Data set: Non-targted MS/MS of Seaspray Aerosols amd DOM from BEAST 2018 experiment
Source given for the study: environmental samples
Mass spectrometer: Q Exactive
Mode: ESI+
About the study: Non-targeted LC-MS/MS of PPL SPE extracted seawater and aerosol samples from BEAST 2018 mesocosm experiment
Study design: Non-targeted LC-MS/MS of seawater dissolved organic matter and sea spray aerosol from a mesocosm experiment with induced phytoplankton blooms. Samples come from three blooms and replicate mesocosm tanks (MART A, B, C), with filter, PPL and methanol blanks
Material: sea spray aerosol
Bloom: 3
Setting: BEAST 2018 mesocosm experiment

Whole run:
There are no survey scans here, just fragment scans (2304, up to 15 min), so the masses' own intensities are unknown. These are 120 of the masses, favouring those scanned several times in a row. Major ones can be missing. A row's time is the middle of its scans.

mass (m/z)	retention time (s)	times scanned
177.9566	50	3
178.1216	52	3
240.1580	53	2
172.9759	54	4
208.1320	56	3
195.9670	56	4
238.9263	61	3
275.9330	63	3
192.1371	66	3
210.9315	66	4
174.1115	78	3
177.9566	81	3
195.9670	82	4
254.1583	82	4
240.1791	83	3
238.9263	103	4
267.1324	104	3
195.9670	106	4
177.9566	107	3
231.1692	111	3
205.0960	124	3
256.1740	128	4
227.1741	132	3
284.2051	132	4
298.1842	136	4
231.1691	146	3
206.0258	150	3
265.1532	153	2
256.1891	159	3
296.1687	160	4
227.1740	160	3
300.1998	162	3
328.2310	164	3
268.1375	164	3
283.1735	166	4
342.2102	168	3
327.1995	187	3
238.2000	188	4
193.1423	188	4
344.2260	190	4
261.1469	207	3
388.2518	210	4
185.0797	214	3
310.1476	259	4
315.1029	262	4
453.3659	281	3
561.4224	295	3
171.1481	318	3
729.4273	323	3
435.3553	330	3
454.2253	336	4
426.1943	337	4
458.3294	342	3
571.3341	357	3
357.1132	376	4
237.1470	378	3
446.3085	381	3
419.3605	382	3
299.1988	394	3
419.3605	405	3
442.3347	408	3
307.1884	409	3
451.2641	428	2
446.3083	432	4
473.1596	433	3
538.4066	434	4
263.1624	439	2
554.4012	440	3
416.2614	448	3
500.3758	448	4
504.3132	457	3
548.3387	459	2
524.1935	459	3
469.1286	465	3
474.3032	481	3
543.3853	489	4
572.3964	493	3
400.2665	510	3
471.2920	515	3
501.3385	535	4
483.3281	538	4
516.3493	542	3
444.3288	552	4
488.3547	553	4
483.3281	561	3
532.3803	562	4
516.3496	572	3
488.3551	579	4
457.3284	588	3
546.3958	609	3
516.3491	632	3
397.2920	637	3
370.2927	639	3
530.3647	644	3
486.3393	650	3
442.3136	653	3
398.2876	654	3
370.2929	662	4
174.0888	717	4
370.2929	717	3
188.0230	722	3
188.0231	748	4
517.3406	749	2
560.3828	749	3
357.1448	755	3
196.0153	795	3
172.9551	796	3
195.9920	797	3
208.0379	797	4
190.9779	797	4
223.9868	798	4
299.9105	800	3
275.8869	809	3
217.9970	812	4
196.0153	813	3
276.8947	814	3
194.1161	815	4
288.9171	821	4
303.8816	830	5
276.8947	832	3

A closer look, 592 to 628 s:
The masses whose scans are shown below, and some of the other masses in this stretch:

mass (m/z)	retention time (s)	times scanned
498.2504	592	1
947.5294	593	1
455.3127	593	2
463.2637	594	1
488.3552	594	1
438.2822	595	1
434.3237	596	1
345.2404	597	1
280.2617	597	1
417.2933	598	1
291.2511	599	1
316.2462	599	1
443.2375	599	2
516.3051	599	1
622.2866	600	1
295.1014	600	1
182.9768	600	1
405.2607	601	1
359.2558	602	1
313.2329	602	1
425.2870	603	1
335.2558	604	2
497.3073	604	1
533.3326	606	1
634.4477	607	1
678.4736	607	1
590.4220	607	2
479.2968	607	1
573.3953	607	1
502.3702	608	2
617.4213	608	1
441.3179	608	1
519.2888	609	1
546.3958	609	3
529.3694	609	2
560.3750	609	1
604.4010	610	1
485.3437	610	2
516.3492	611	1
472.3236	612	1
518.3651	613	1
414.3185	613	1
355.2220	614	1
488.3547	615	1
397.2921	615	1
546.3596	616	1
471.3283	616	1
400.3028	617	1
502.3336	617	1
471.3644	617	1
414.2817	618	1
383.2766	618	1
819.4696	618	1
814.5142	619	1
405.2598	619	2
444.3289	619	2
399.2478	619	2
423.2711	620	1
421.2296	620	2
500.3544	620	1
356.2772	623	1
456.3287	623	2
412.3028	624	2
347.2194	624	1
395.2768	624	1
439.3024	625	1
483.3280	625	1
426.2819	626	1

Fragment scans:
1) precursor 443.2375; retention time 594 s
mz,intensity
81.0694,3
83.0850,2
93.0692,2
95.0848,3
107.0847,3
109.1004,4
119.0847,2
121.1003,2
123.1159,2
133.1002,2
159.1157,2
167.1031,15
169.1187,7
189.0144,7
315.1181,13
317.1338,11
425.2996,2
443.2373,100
Ion C24H36NaO6+, likely [M+Na]+ of C24H36O6; structure open. Estimated probability 0.99.
Peak formulas, by exact mass: m/z 443.2373 precursor; m/z 317.1338 C16H22NaO5+ loss of C8H14O; m/z 315.1181 C16H20NaO5+ loss of C8H16O; m/z 189.0144 C8H6NaO4+; m/z 169.1187 C8H18NaO2+; m/z 167.1031 C8H16NaO2+; m/z 159.1157 C12H15+; m/z 133.1002 C10H13+; m/z 123.1159 C9H15+; m/z 121.1003 C9H13+; m/z 119.0847 C9H11+; m/z 109.1004 C8H13+; m/z 107.0847 C8H11+; m/z 95.0848 C7H11+; m/z 93.0692 C7H9+; m/z 83.0850 C6H11+; m/z 81.0694 C6H9+

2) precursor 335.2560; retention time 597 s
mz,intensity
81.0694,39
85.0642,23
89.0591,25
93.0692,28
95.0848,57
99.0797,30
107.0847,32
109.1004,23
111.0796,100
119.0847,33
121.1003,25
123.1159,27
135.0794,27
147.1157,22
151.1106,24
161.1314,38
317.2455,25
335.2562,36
Level 3: related to the [M+H]+ ion of Dihydrotestosterone, CC12CCC3C(CCC4CC(=O)CCC43C)C1CCC2O, with +C2H4O (+44.0262 Da). That gives C21H34O3 ([M+H]+). The formula is firmer than the structure.
Peak formulas, by exact mass: m/z 335.2562 precursor; m/z 317.2455 C21H33O2+ loss of H2O; m/z 161.1314 C12H17+ loss of C9H18O3; m/z 151.1106 C10H15O+ loss of C11H20O2; m/z 147.1157 C11H15+ loss of C10H20O3; m/z 135.0794 C9H11O+; m/z 123.1159 C9H15+; m/z 121.1003 C9H13+; m/z 119.0847 C9H11+; m/z 111.0796 C7H11O+; m/z 109.1004 C8H13+; m/z 107.0847 C8H11+; m/z 99.0797 C6H11O+; m/z 95.0848 C7H11+; m/z 93.0692 C7H9+; m/z 85.0642 C5H9O+; m/z 81.0694 C6H9+

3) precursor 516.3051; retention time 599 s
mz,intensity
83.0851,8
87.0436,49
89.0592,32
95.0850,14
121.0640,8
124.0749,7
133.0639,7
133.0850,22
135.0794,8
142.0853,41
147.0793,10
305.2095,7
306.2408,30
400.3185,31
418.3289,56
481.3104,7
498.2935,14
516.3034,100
Ion formula probably C26H47NO7P+. Estimated probability 0.57.
Peak formulas, by exact mass: m/z 516.3034 precursor; m/z 498.2935 C26H45NO6P+ loss of H2O; m/z 418.3289 C26H44NO3+ loss of H3PO4; m/z 306.2408 C19H32NO2+; m/z 305.2095 C19H29O3+; m/z 147.0793 C10H11O+; m/z 142.0853 C7H12NO2+; m/z 135.0794 C9H11O+; m/z 133.0639 C9H9O+; m/z 124.0749 C7H10NO+; m/z 121.0640 C8H9O+; m/z 95.0850 C7H11+; m/z 87.0436 C4H7O2+; m/z 83.0851 C6H11+

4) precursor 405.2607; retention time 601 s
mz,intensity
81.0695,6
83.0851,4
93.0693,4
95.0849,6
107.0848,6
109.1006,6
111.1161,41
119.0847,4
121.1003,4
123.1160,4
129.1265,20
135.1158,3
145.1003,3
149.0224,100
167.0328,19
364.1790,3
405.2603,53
Ion formula C24H37O5+; adduct and structure open. Estimated probability 0.99.
Peak formulas, by exact mass: m/z 405.2603 precursor; m/z 167.0328 C8H7O4+; m/z 149.0224 C8H5O3+; m/z 129.1265 C8H17O+; m/z 123.1160 C9H15+; m/z 121.1003 C9H13+; m/z 111.1161 C8H15+; m/z 109.1006 C8H13+; m/z 107.0848 C8H11+; m/z 95.0849 C7H11+; m/z 83.0851 C6H11+; m/z 81.0695 C6H9+

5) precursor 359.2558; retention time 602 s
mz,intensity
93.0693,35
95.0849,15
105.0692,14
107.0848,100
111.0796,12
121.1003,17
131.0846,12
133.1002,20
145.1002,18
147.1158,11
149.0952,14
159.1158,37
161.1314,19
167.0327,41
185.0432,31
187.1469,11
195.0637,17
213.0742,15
Ion C23H35O3+, likely [M+H]+ of C23H34O3; structure open. Estimated probability 0.86.
Peak formulas, by exact mass: m/z 187.1469 C14H19+ loss of C9H16O3; m/z 161.1314 C12H17+ loss of C11H18O3; m/z 159.1158 C12H15+; m/z 149.0952 C10H13O+; m/z 147.1158 C11H15+; m/z 145.1002 C11H13+; m/z 133.1002 C10H13+; m/z 131.0846 C10H11+; m/z 121.1003 C9H13+; m/z 111.0796 C7H11O+; m/z 107.0848 C8H11+; m/z 105.0692 C8H9+; m/z 95.0849 C7H11+; m/z 93.0693 C7H9+

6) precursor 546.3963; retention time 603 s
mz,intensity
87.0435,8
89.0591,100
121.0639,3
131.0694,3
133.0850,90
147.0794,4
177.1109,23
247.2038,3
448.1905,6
[M+NH4]+ of C29H52O8; a weak lead is CCCCCCCCCc1ccc(OCCOCCOCCOCCOCCOCCOCCO)cc1 or something close to it. Estimated probability 0.51.
Peak formulas, by exact mass: m/z 87.0435 C4H7O2+
Structure candidates for C29H52O8 [M+NH4]+, most likely first: CCCCCCCCCc1ccc(OCCOCCOCCOCCOCCOCCOCCO)cc1 (0.21); CCCCCCC(C)(C)c1ccc(OCCOCCOCCOCCOCCOCCOCCO)cc1 (0.18); none of these (0.61)

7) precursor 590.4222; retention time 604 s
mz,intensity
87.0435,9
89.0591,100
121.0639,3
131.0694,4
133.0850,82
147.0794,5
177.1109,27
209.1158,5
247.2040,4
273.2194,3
[M+NH4]+ of C31H56O9; a weak lead is CCCCCCCCCc1ccc(OCCOCCOCCOCCOCCOCCOCCOCCO)cc1 or something close to it. Estimated probability 0.52.
Peak formulas, by exact mass: m/z 247.2040 C17H27O+; m/z 209.1158 C12H17O3+; m/z 147.0794 C10H11O+; m/z 131.0694 C6H11O3+; m/z 87.0435 C4H7O2+
Structure candidates for C31H56O9 [M+NH4]+, most likely first: CCCCCCCCCc1ccc(OCCOCCOCCOCCOCCOCCOCCOCCO)cc1 (0.30); CCCCCCC(C)(C)c1ccc(OCCOCCOCCOCCOCCOCCOCCOCCO)cc1 (0.20); none of these (0.50)

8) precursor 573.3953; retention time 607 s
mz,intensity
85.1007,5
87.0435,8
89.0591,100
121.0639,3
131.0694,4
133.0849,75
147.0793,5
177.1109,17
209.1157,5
Elutes with scan 7, and the two masses fit one molecule, C31H56O9, as [M+NH4]+ there and [M+H]+ here. [M+H]+ of C31H56O9; a weak lead is CCCCCCCCCc1ccc(OCCOCCOCCOCCOCCOCCOCCOCCO)cc1 or something close to it. Estimated probability 0.52. Likely class: Phenol ethers.
Peak formulas, by exact mass: m/z 209.1157 C12H17O3+; m/z 147.0793 C10H11O+; m/z 87.0435 C4H7O2+; m/z 85.1007 C6H13+
Structure candidates for C31H56O9 [M+H]+, most likely first: CCCCCCCCCc1ccc(OCCOCCOCCOCCOCCOCCOCCOCCO)cc1 (0.25); CCCCCCC(C)(C)c1ccc(OCCOCCOCCOCCOCCOCCOCCOCCO)cc1 (0.06); CCC(C)CCC(CC)c1ccc(OCCOCCOCCOCCOCCOCCOCCOCCO)cc1 (0.03); none of these (0.66)

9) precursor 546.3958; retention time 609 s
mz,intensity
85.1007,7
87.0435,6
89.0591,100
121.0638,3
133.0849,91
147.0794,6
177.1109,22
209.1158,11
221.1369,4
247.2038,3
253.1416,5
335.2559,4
[M+NH4]+ of C29H52O8; a weak lead is CCCCCCCCCc1ccc(OCCOCCOCCOCCOCCOCCOCCO)cc1 or something close to it. Estimated probability 0.52. Likely class: Benzene and substituted derivatives.
Peak formulas, by exact mass: m/z 253.1416 C14H21O4+; m/z 209.1158 C12H17O3+; m/z 147.0794 C10H11O+; m/z 87.0435 C4H7O2+; m/z 85.1007 C6H13+
Structure candidates for C29H52O8 [M+NH4]+, most likely first: CCCCCCCCCc1ccc(OCCOCCOCCOCCOCCOCCOCCO)cc1 (0.21); CCCCCCC(C)(C)c1ccc(OCCOCCOCCOCCOCCOCCOCCO)cc1 (0.18); none of these (0.61)

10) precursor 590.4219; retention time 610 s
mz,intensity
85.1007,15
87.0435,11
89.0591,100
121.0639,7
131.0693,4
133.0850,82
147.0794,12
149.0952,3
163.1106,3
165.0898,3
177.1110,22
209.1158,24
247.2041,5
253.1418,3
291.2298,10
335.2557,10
[M+NH4]+ of C31H56O9; a weak lead is CCCCCCCCCc1ccc(OCCOCCOCCOCCOCCOCCOCCOCCO)cc1 or something close to it. Estimated probability 0.51.
Peak formulas, by exact mass: m/z 291.2298 C19H31O2+; m/z 247.2041 C17H27O+; m/z 209.1158 C12H17O3+; m/z 147.0794 C10H11O+; m/z 131.0693 C6H11O3+; m/z 121.0639 C8H9O+; m/z 87.0435 C4H7O2+; m/z 85.1007 C6H13+
Structure candidates for C31H56O9 [M+NH4]+, most likely first: CCCCCCCCCc1ccc(OCCOCCOCCOCCOCCOCCOCCOCCO)cc1 (0.34); CCCCCCCCCc1ccccc1OCCOCCOCCOCCOCCOCCOCCOCCO (0.07); CCCCCCC(C)(C)c1ccc(OCCOCCOCCOCCOCCOCCOCCOCCO)cc1 (0.04); none of these (0.55)

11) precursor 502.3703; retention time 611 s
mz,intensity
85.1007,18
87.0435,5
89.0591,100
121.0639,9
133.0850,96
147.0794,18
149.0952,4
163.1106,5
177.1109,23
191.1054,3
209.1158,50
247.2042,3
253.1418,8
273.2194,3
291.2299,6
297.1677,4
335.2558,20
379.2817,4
Ion C27H52NO7+, likely [M+NH4]+ of C27H48O7; structure open. Estimated probability 0.99.
Peak formulas, by exact mass: m/z 253.1418 C14H21O4+; m/z 209.1158 C12H17O3+; m/z 163.1106 C11H15O+; m/z 147.0794 C10H11O+; m/z 121.0639 C8H9O+; m/z 87.0435 C4H7O2+; m/z 85.1007 C6H13+
Structure candidates for C27H48O7 [M+NH4]+, most likely first: CCCCCCC(C)(C)c1ccc(OCCOCCOCCOCCOCCOCCO)cc1 (0.19); CCCCCCCCCc1ccc(OCCOCCOCCOCCOCCOCCO)cc1 (0.11); none of these (0.70)

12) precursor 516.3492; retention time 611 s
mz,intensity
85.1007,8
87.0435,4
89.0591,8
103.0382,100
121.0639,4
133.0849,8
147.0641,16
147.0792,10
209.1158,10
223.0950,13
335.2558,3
Ion C27H50NO8+, likely [M+NH4]+ of C27H46O8; structure open. A better scan would help confirm this. Estimated probability 0.86.
Peak formulas, by exact mass: m/z 223.0950 C12H15O4+; m/z 209.1158 C12H17O3+; m/z 147.0792 C10H11O+; m/z 147.0641 C6H11O4+; m/z 121.0639 C8H9O+; m/z 103.0382 C4H7O3+; m/z 85.1007 C6H13+
Structure candidates for C27H46O8 [M+NH4]+, most likely first: CCCCCCCCCc1ccc(OCCOCCOCCOCCOCCOCC(=O)O)cc1 (0.26); CCCCCCC(C)(C)c1ccc(OCCOCCOCCOCCOCCOCC(=O)O)cc1 (in silico) (0.05); CCC(C)CCC(CC)c1ccc(OCCOCCOCCOCCOCCOCC(=O)O)cc1 (0.03); none of these (0.66)

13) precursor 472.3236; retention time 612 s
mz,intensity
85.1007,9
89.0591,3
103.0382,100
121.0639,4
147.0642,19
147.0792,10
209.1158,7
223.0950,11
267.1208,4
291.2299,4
Ion C25H46NO7+, likely [M+NH4]+ of C25H42O7; structure open. Estimated probability 0.99.
Peak formulas, by exact mass: m/z 291.2299 C19H31O2+ loss of C6H15NO5; m/z 223.0950 C12H15O4+; m/z 209.1158 C12H17O3+; m/z 147.0792 C10H11O+; m/z 147.0642 C6H11O4+; m/z 121.0639 C8H9O+; m/z 103.0382 C4H7O3+; m/z 85.1007 C6H13+

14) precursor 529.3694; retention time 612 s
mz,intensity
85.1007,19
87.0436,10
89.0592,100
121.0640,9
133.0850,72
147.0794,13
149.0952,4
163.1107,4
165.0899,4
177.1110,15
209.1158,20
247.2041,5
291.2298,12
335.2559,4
Appears at about the same time as scan 6, and together they fit one molecule, C29H52O8, as [M+NH4]+ there and [M+H]+ here. So this ion is probably C29H53O8+.
Peak formulas, by exact mass: m/z 335.2559 C21H35O3+ loss of C8H18O5; m/z 291.2298 C19H31O2+; m/z 247.2041 C17H27O+; m/z 209.1158 C12H17O3+; m/z 165.0899 C10H13O2+; m/z 147.0794 C10H11O+; m/z 121.0640 C8H9O+; m/z 87.0436 C4H7O2+; m/z 85.1007 C6H13+
Structure candidates for C29H52O8 [M+H]+, most likely first: CCCCCCCCCc1ccc(OCCOCCOCCOCCOCCOCCOCCO)cc1 (0.11); CCCCCCC(C)(C)c1ccc(OCCOCCOCCOCCOCCOCCOCCO)cc1 (0.07); none of these (0.82)

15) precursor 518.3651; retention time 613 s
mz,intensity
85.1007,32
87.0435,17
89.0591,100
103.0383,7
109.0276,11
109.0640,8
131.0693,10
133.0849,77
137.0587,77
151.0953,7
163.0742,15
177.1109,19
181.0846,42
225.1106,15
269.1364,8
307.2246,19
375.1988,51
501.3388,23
Ion C27H52NO8+, likely [M+NH4]+ of C27H48O8; structure open. Estimated probability 0.99.
Peak formulas, by exact mass: m/z 501.3388 C27H49O8+ loss of NH3; m/z 375.1988 C18H31O8+ loss of C9H21N; m/z 269.1364 C14H21O5+; m/z 225.1106 C12H17O4+; m/z 181.0846 C10H13O3+; m/z 163.0742 C10H11O2+; m/z 151.0953 C6H15O4+; m/z 137.0587 C8H9O2+; m/z 131.0693 C6H11O3+; m/z 109.0640 C7H9O+; m/z 109.0276 C6H5O2+; m/z 103.0383 C4H7O3+; m/z 87.0435 C4H7O2+; m/z 85.1007 C6H13+

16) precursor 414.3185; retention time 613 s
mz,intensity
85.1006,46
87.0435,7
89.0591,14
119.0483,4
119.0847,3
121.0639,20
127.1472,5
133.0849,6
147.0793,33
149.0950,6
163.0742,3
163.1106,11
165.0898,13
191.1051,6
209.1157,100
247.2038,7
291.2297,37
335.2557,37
Ion C23H44NO5+, likely [M+NH4]+ of C23H40O5; structure open. Estimated probability 1.00.
Peak formulas, by exact mass: m/z 335.2557 C21H35O3+; m/z 209.1157 C12H17O3+; m/z 191.1051 C12H15O2+; m/z 165.0898 C10H13O2+; m/z 163.1106 C11H15O+; m/z 149.0950 C10H13O+; m/z 147.0793 C10H11O+; m/z 127.1472 C9H19+; m/z 121.0639 C8H9O+; m/z 87.0435 C4H7O2+; m/z 85.1006 C6H13+

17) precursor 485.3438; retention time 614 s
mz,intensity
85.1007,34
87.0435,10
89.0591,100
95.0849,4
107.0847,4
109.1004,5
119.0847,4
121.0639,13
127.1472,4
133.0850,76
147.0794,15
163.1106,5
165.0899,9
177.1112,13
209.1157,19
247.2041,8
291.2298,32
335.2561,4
[M+H]+ of C27H48O7; a weak lead is CCCCCCCCCc1ccc(OCCOCCOCCOCCOCCOCCO)cc1 or something close to it. Estimated probability 0.51. Likely class: Benzene and substituted derivatives.
Peak formulas, by exact mass: m/z 291.2298 C19H31O2+ loss of C8H18O5; m/z 247.2041 C17H27O+; m/z 209.1157 C12H17O3+; m/z 165.0899 C10H13O2+; m/z 163.1106 C11H15O+; m/z 147.0794 C10H11O+; m/z 127.1472 C9H19+; m/z 121.0639 C8H9O+; m/z 109.1004 C8H13+; m/z 107.0847 C8H11+; m/z 95.0849 C7H11+; m/z 87.0435 C4H7O2+; m/z 85.1007 C6H13+
Structure candidates for C27H48O7 [M+H]+, most likely first: CCCCCCCCCc1ccc(OCCOCCOCCOCCOCCOCCO)cc1 (0.12); CCCCCCC(C)(C)c1ccc(OCCOCCOCCOCCOCCOCCO)cc1 (0.12); none of these (0.76)

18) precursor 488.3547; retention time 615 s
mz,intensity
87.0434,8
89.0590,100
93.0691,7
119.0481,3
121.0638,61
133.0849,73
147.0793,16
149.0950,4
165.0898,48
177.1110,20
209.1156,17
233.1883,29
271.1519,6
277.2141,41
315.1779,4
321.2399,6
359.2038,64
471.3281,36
[M+NH4]+ of C26H46O7, probably CC(C)(C)CC(C)(C)c1ccc(OCCOCCOCCOCCOCCOCCO)cc1. Estimated probability 0.78. Likely class: Benzene and substituted derivatives.
Peak formulas, by exact mass: m/z 471.3281 C26H47O7+ loss of NH3; m/z 359.2038 C18H31O7+ from *c1ccc(OCCOCCOCCOCCOCCOCCO)cc1; m/z 315.1779 C16H27O6+ loss of C10H23NO; m/z 271.1519 C14H23O5+; m/z 233.1883 C16H25O+ from *CCOc1ccc(C(C)(C)CC(C)(C)C)cc1; m/z 209.1156 C12H17O3+; m/z 165.0898 C10H13O2+; m/z 147.0793 C10H11O+; m/z 121.0638 C8H9O+; m/z 93.0691 C7H9+; m/z 87.0434 C4H7O2+
Structure candidates for C26H46O7 [M+NH4]+, most likely first: CC(C)(C)CC(C)(C)c1ccc(OCCOCCOCCOCCOCCOCCO)cc1 (0.78); none of these (0.22)

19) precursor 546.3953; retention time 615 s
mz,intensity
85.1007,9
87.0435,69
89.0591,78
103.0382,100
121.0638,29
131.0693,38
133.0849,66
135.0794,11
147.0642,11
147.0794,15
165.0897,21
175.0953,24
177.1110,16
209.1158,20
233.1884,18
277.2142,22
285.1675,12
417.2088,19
Ion C29H56NO8+, likely [M+NH4]+ of C29H52O8; structure open. Estimated probability 0.97.
Peak formulas, by exact mass: m/z 285.1675 C15H25O5+; m/z 277.2142 C18H29O2+; m/z 233.1884 C16H25O+; m/z 209.1158 C12H17O3+; m/z 175.0953 C8H15O4+; m/z 165.0897 C10H13O2+; m/z 147.0794 C10H11O+; m/z 147.0642 C6H11O4+; m/z 135.0794 C9H11O+; m/z 131.0693 C6H11O3+; m/z 121.0638 C8H9O+; m/z 103.0382 C4H7O3+; m/z 87.0435 C4H7O2+; m/z 85.1007 C6H13+
Structure candidates for C29H52O8 [M+NH4]+, most likely first: CCCCCCC(C)(C)c1ccc(OCCOCCOCCOCCOCCOCCOCCO)cc1 (0.18); CCCCCCCCCc1ccc(OCCOCCOCCOCCOCCOCCOCCO)cc1 (0.17); none of these (0.65)

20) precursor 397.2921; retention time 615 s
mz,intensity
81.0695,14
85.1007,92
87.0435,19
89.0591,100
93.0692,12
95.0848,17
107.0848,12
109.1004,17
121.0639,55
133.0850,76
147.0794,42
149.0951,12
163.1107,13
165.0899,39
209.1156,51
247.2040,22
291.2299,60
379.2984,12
Ion C23H41O5+, likely [M+H]+ of C23H40O5; structure open. Estimated probability 0.81. Likely class: Phenol ethers.
Peak formulas, by exact mass: m/z 291.2299 C19H31O2+ loss of C4H10O3; m/z 247.2040 C17H27O+ loss of C6H14O4; m/z 209.1156 C12H17O3+ loss of C11H24O2; m/z 165.0899 C10H13O2+; m/z 163.1107 C11H15O+; m/z 149.0951 C10H13O+; m/z 147.0794 C10H11O+; m/z 121.0639 C8H9O+; m/z 109.1004 C8H13+; m/z 107.0848 C8H11+; m/z 95.0848 C7H11+; m/z 93.0692 C7H9+; m/z 87.0435 C4H7O2+; m/z 85.1007 C6H13+; m/z 81.0695 C6H9+
Structure candidates for C23H40O5 [M+H]+, most likely first: nonoxynol 4, CCCCCCCCCc1ccc(OCCOCCOCCOCCO)cc1 (0.38); CC(C)CCCCCCc1ccc(OCCOCCOCCOCCO)cc1 (0.12); none of these (0.50)

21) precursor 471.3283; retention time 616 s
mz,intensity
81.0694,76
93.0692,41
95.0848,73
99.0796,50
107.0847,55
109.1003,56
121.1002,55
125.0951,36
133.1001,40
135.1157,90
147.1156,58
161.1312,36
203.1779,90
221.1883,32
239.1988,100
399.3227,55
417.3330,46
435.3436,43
Comes out with scan 18, and together they fit one molecule, C26H46O7, as [M+NH4]+ there and [M+H]+ here. [M+H]+ of C26H46O7; best candidate, uncertain: CC(C)(C)CC(C)(C)c1ccc(OCCOCCOCCOCCOCCOCCO)cc1. Estimated probability 0.65. Likely class: Benzene and substituted derivatives. A better scan would help confirm this.
Peak formulas, by exact mass: m/z 239.1988 C15H27O2+; m/z 221.1883 C15H25O+; m/z 203.1779 C15H23+; m/z 161.1312 C12H17+; m/z 147.1156 C11H15+; m/z 135.1157 C10H15+; m/z 133.1001 C10H13+; m/z 125.0951 C8H13O+; m/z 121.1002 C9H13+; m/z 109.1003 C8H13+; m/z 107.0847 C8H11+; m/z 99.0796 C6H11O+; m/z 95.0848 C7H11+; m/z 93.0692 C7H9+; m/z 81.0694 C6H9+
Structure candidates for C26H46O7 [M+H]+, most likely first: CC(C)(C)CC(C)(C)c1ccc(OCCOCCOCCOCCOCCOCCO)cc1 (0.65); none of these (0.35)

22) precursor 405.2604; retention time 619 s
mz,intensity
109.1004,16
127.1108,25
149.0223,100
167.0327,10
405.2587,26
Ion C24H37O5+, likely [M+H]+ of C24H36O5; structure open. Estimated probability 0.98. Likely class: Benzene and substituted derivatives.
Peak formulas, by exact mass: m/z 405.2587 precursor; m/z 167.0327 C8H7O4+; m/z 149.0223 C8H5O3+; m/z 127.1108 C8H15O+; m/z 109.1004 C8H13+
Structure candidates for C24H36O5 [M+H]+, most likely first: 2-O-octanoyl 1-O-octyl benzene-1,2-dicarboxylate, CCCCCCCCOC(=O)c1ccccc1C(=O)OC(=O)CCCCCCC (0.07); CCCCC(CC)COC(=O)c1ccccc1C(=O)OCC(CC)CCC(C)=O (in silico) (0.05); CCCCCCCCOC(=O)c1ccccc1C(=O)OCCCCCCCC=O (in silico) (0.03); none of these (0.85)

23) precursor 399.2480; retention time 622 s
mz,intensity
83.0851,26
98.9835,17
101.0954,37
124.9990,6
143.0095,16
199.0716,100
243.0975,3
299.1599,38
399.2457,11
Level 2: Tri(butoxyethyl)phosphate | C18H39O7P | [M+H]+ | C(COP(=O)(OCCOCCCC)OCCOCCCC)OCCCC. Compound class: Organic phosphoric acids and derivatives.
Peak formulas, by exact mass: m/z 399.2457 precursor; m/z 299.1599 C12H28O6P+ from *OP(=O)(OCCOCCCC)OCCOCCCC; m/z 243.0975 C8H20O6P+ loss of C10H20O; m/z 199.0716 C6H16O5P+; m/z 143.0095 C2H8O5P+; m/z 124.9990 C2H6O4P+; m/z 101.0954 C6H13O+ from *CCOCCCC; m/z 98.9835 H4O4P+; m/z 83.0851 C6H11+

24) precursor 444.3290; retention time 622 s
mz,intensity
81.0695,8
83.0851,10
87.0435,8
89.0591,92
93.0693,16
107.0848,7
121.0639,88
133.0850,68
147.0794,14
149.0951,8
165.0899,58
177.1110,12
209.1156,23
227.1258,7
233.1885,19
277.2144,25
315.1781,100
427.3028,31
[M+NH4]+ of C24H42O6, probably CC(C)(C)CC(C)(C)c1ccc(OCCOCCOCCOCCOCCO)cc1. Estimated probability 0.75. Likely class: Benzene and substituted derivatives.
Peak formulas, by exact mass: m/z 427.3028 C24H43O6+ loss of NH3; m/z 315.1781 C16H27O6+ from *c1ccc(OCCOCCOCCOCCOCCO)cc1; m/z 233.1885 C16H25O+ from *CCOc1ccc(C(C)(C)CC(C)(C)C)cc1; m/z 227.1258 C12H19O4+; m/z 209.1156 C12H17O3+; m/z 165.0899 C10H13O2+; m/z 149.0951 C10H13O+; m/z 147.0794 C10H11O+; m/z 121.0639 C8H9O+; m/z 107.0848 C8H11+; m/z 93.0693 C7H9+; m/z 87.0435 C4H7O2+; m/z 83.0851 C6H11+; m/z 81.0695 C6H9+
Structure candidates for C24H42O6 [M+NH4]+, most likely first: CC(C)(C)CC(C)(C)c1ccc(OCCOCCOCCOCCOCCO)cc1 (0.75); none of these (0.25)

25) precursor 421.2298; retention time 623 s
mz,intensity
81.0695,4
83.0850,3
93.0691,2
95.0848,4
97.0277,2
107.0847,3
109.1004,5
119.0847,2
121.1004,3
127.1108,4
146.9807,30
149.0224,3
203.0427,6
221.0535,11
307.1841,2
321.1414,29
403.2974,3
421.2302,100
Elutes with scan 23, and the two masses fit one molecule, C18H39O7P, as [M+H]+ there and [M+Na]+ here. That would make the ion C18H39NaO7P+.
Peak formulas, by exact mass: m/z 421.2302 precursor; m/z 321.1414 C12H27NaO6P+ loss of C6H12O; m/z 221.0535 C6H15NaO5P+; m/z 203.0427 C6H13NaO4P+; m/z 146.9807 C2H5NaO4P+; m/z 127.1108 C8H15O+; m/z 121.1004 C9H13+; m/z 119.0847 C9H11+; m/z 109.1004 C8H13+; m/z 107.0847 C8H11+; m/z 97.0277 C5H5O2+; m/z 95.0848 C7H11+; m/z 93.0691 C7H9+; m/z 83.0850 C6H11+; m/z 81.0695 C6H9+
Structure candidates for C18H39O7P [M+Na]+, most likely first: Tri(butoxyethyl)phosphate, CCCCOCCOP(=O)(OCCOCCCC)OCCOCCCC (0.16); none of these (0.84)

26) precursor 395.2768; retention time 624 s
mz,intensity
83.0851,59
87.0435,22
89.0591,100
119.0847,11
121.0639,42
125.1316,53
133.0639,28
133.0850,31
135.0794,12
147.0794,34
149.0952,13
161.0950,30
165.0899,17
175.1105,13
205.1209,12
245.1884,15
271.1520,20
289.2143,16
Ion formula C23H39O5+; adduct and structure open. Estimated probability 0.97.
Peak formulas, by exact mass: m/z 289.2143 C19H29O2+ loss of C4H10O3; m/z 271.1520 C14H23O5+ loss of C9H16; m/z 245.1884 C17H25O+ loss of C6H14O4; m/z 205.1209 C13H17O2+ loss of C10H22O3; m/z 175.1105 C12H15O+; m/z 165.0899 C10H13O2+; m/z 161.0950 C11H13O+; m/z 149.0952 C10H13O+; m/z 147.0794 C10H11O+; m/z 135.0794 C9H11O+; m/z 133.0639 C9H9O+; m/z 125.1316 C9H17+; m/z 121.0639 C8H9O+; m/z 119.0847 C9H11+; m/z 87.0435 C4H7O2+; m/z 83.0851 C6H11+

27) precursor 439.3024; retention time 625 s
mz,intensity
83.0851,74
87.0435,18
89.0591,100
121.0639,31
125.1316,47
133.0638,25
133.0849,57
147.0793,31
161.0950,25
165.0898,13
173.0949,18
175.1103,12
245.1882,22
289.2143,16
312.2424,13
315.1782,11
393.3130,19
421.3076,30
Ion C25H43O6+, likely [M+H]+ of C25H42O6; structure open. Estimated probability 0.97.
Peak formulas, by exact mass: m/z 315.1782 C16H27O6+ loss of C9H16; m/z 312.2424 C22H32O+•; m/z 289.2143 C19H29O2+ loss of C6H14O4; m/z 245.1882 C17H25O+ loss of C8H18O5; m/z 175.1103 C12H15O+; m/z 173.0949 C12H13O+; m/z 165.0898 C10H13O2+; m/z 161.0950 C11H13O+; m/z 147.0793 C10H11O+; m/z 133.0638 C9H9O+; m/z 125.1316 C9H17+; m/z 121.0639 C8H9O+; m/z 87.0435 C4H7O2+; m/z 83.0851 C6H11+

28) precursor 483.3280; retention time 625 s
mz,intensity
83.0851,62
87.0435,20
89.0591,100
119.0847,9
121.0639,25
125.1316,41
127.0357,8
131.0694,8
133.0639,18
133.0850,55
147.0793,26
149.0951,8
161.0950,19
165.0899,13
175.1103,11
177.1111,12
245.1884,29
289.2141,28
Tentative formulas, best first: C27H47O7+ 0.87. If right, neutral C27H46O7, [M+H]+. Under C27H47O7+: assigned ions: 289.2141 C19H29O2+, 245.1884 C17H25O+, 175.1103 C12H15O+, 165.0899 C10H13O2+, 161.0950 C11H13O+, 149.0951 C10H13O+, 147.0793 C10H11O+, 133.0639 C9H9O+, 131.0694 C6H11O3+, 125.1316 C9H17+, 121.0639 C8H9O+, 119.0847 C9H11+, 87.0435 C4H7O2+, 83.0851 C6H11+. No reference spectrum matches.

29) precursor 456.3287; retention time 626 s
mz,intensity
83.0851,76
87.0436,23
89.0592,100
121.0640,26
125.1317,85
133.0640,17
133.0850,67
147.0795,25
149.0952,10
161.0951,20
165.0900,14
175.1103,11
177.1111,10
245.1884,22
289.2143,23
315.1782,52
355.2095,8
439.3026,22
Ion C25H46NO6+, likely [M+NH4]+ of C25H42O6; structure open. Estimated probability 0.98.
Peak formulas, by exact mass: m/z 439.3026 C25H43O6+ loss of NH3; m/z 355.2095 C19H31O6+ loss of C6H15N; m/z 315.1782 C16H27O6+ loss of C9H19N; m/z 245.1884 C17H25O+; m/z 175.1103 C12H15O+; m/z 165.0900 C10H13O2+; m/z 161.0951 C11H13O+; m/z 149.0952 C10H13O+; m/z 147.0795 C10H11O+; m/z 133.0640 C9H9O+; m/z 125.1317 C9H17+; m/z 121.0640 C8H9O+; m/z 87.0436 C4H7O2+; m/z 83.0851 C6H11+

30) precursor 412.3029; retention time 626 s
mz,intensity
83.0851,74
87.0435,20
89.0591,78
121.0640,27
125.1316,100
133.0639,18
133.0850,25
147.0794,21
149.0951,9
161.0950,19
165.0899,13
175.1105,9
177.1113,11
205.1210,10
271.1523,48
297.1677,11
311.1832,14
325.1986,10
Ion formula C23H42NO5+; adduct and structure open. Estimated probability 1.00.
Peak formulas, by exact mass: m/z 325.1986 C18H29O5+ loss of C5H13N; m/z 311.1832 C17H27O5+ loss of C6H15N; m/z 297.1677 C16H25O5+ loss of C7H17N; m/z 271.1523 C14H23O5+ loss of C9H19N; m/z 205.1210 C13H17O2+; m/z 175.1105 C12H15O+; m/z 165.0899 C10H13O2+; m/z 161.0950 C11H13O+; m/z 149.0951 C10H13O+; m/z 147.0794 C10H11O+; m/z 133.0639 C9H9O+; m/z 125.1316 C9H17+; m/z 121.0640 C8H9O+; m/z 87.0435 C4H7O2+; m/z 83.0851 C6H11+

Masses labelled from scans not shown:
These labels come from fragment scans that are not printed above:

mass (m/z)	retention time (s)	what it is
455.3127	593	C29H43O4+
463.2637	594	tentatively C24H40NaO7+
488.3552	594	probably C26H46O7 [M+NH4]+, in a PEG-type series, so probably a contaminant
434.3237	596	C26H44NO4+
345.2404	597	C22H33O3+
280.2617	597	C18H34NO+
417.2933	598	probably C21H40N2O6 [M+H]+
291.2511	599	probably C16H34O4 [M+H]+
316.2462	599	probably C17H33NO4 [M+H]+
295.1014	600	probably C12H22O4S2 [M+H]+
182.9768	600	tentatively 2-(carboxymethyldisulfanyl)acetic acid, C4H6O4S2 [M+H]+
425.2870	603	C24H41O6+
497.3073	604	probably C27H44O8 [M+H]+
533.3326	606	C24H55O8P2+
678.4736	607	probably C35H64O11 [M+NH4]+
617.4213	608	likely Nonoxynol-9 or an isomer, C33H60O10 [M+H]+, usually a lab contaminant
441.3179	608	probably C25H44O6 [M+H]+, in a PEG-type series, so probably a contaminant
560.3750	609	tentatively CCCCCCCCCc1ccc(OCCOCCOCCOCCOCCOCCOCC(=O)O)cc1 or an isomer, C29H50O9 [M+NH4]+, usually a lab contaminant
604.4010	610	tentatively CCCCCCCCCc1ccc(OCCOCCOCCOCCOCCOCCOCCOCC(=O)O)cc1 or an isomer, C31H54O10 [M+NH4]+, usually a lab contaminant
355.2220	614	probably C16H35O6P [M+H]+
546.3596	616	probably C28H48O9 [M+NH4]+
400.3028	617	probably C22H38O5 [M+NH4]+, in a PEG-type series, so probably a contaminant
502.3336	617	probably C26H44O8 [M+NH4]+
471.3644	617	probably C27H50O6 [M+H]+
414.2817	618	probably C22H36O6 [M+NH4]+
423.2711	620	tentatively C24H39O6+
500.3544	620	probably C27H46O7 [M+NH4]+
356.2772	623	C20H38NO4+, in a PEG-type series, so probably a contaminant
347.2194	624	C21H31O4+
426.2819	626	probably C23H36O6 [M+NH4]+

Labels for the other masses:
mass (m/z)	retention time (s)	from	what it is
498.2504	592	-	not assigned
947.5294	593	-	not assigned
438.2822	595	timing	probably [M+NH4]+ of the molecule that gives 443.2375 (C24H36O6)
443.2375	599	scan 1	probably C24H36O6 [M+Na]+
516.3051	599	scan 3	tentatively C26H47NO7P+
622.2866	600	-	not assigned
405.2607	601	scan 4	C24H37O5+
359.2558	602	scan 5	probably C23H34O3 [M+H]+
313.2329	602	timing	probably [M+Na]+ of the molecule that gives 291.2511 (C16H34O4)
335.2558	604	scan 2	probably C21H34O3 [M+H]+
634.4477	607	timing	probably [M+NH4]+ of the molecule that gives 617.4213 (likely Nonoxynol-9 or an isomer), usually a lab contaminant
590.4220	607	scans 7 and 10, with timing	probably [M+NH4]+ of the molecule that gives 573.3953 (tentatively CCCCCCCCCc1ccc(OCCOCCOCCOCCOCCOCCOCCOCCO)cc1 or an isomer), usually a lab contaminant
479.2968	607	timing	probably [M+H-H2O]+ of the molecule that gives 497.3073 (C27H44O8)
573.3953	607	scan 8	tentatively CCCCCCCCCc1ccc(OCCOCCOCCOCCOCCOCCOCCOCCO)cc1 or an isomer, C31H56O9 [M+H]+, usually a lab contaminant
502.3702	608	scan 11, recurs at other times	probably C27H48O7 [M+NH4]+ (perhaps background, or a peak's tail)
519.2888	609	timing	probably [M+Na]+ of the molecule that gives 497.3073 (C27H44O8)
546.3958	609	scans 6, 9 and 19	tentatively CCCCCCCCCc1ccc(OCCOCCOCCOCCOCCOCCOCCO)cc1 or an isomer, C29H52O8 [M+NH4]+, usually a lab contaminant
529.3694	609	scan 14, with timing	probably [M+H]+ of the molecule that gives 546.3958 (tentatively CCCCCCCCCc1ccc(OCCOCCOCCOCCOCCOCCOCCO)cc1 or an isomer), usually a lab contaminant
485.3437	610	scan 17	tentatively CCCCCCCCCc1ccc(OCCOCCOCCOCCOCCOCCO)cc1 or an isomer, C27H48O7 [M+H]+, usually a lab contaminant
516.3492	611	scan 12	probably C27H46O8 [M+NH4]+
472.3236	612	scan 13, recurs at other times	probably C25H42O7 [M+NH4]+ (perhaps background, or a peak's tail)
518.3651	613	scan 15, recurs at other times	probably C27H48O8 [M+NH4]+ (perhaps background, or a peak's tail)
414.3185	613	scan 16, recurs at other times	probably C23H40O5 [M+NH4]+ (perhaps background, or a peak's tail)
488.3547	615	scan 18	likely CC(C)(C)CC(C)(C)c1ccc(OCCOCCOCCOCCOCCOCCO)cc1, C26H46O7 [M+NH4]+, usually a lab contaminant
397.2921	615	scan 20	probably C23H40O5 [M+H]+, in a PEG-type series, so probably a contaminant
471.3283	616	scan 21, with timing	probably [M+H]+ of the molecule that gives 488.3547 (C26H46O7), usually a lab contaminant
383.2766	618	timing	probably [M+H]+ of the molecule that gives 400.3028 (C22H38O5), in a PEG-type series, so probably a contaminant
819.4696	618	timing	probably [2M+Na]+ of the molecule that gives 399.2478 (putatively Tri(butoxyethyl)phosphate), usually a lab contaminant
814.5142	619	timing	probably [2M+NH4]+ of the molecule that gives 399.2478 (putatively Tri(butoxyethyl)phosphate), usually a lab contaminant
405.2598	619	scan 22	probably C24H36O5 [M+H]+
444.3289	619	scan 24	likely CC(C)(C)CC(C)(C)c1ccc(OCCOCCOCCOCCOCCO)cc1, C24H42O6 [M+NH4]+, usually a lab contaminant
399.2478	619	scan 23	putatively Tri(butoxyethyl)phosphate, C18H39O7P [M+H]+, usually a lab contaminant
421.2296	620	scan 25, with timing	probably [M+Na]+ of the molecule that gives 399.2478 (putatively Tri(butoxyethyl)phosphate), usually a lab contaminant
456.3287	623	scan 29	probably C25H42O6 [M+NH4]+
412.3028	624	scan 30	C23H42NO5+
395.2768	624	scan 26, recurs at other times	C23H39O5+ (perhaps background, or a peak's tail)
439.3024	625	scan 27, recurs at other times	probably C25H42O6 [M+H]+ (perhaps background, or a peak's tail)
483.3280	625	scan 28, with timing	probably [M+H]+ of the molecule that gives 500.3544 (C27H46O7)

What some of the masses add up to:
- At 599 s, 2 masses probably come from one molecule, C16H34O4: 291.2511 [M+H]+ and 313.2329 [M+Na]+.
- At 599 s, 2 masses probably come from one molecule, C24H36O6: 443.2375 [M+Na]+ and 438.2822 [M+NH4]+.
- At 604 s, 3 masses probably come from one molecule, C27H44O8: 497.3073 [M+H]+, 519.2888 [M+Na]+ and 479.2968 [M+H-H2O]+.
- At 607 s, 2 masses probably come from one molecule, tentatively CCCCCCCCCc1ccc(OCCOCCOCCOCCOCCOCCOCCOCCO)cc1 or an isomer (C31H56O9), usually a lab contaminant: 573.3953 [M+H]+ and 590.4220 [M+NH4]+.
- At 608 s, 2 masses probably come from one molecule, likely Nonoxynol-9 or an isomer (C33H60O10), usually a lab contaminant: 617.4213 [M+H]+ and 634.4477 [M+NH4]+.
- At 609 s, 2 masses probably come from one molecule, tentatively CCCCCCCCCc1ccc(OCCOCCOCCOCCOCCOCCOCCO)cc1 or an isomer (C29H52O8), usually a lab contaminant: 546.3958 [M+NH4]+ and 529.3694 [M+H]+.
- At 615 s, 2 masses probably come from one molecule, likely CC(C)(C)CC(C)(C)c1ccc(OCCOCCOCCOCCOCCOCCO)cc1 (C26H46O7), usually a lab contaminant: 488.3547 [M+NH4]+ and 471.3283 [M+H]+.
- At 617 s, 2 masses probably come from one molecule, C22H38O5, in a PEG-type series, so probably a contaminant: 400.3028 [M+NH4]+ and 383.2766 [M+H]+.
- At 619 s, 4 masses probably come from one molecule, putatively Tri(butoxyethyl)phosphate (C18H39O7P), usually a lab contaminant: 399.2478 [M+H]+, 421.2296 [M+Na]+, 819.4696 [2M+Na]+ and 814.5142 [2M+NH4]+.
- At 620 s, 2 masses probably come from one molecule, C27H46O7: 500.3544 [M+NH4]+ and 483.3280 [M+H]+.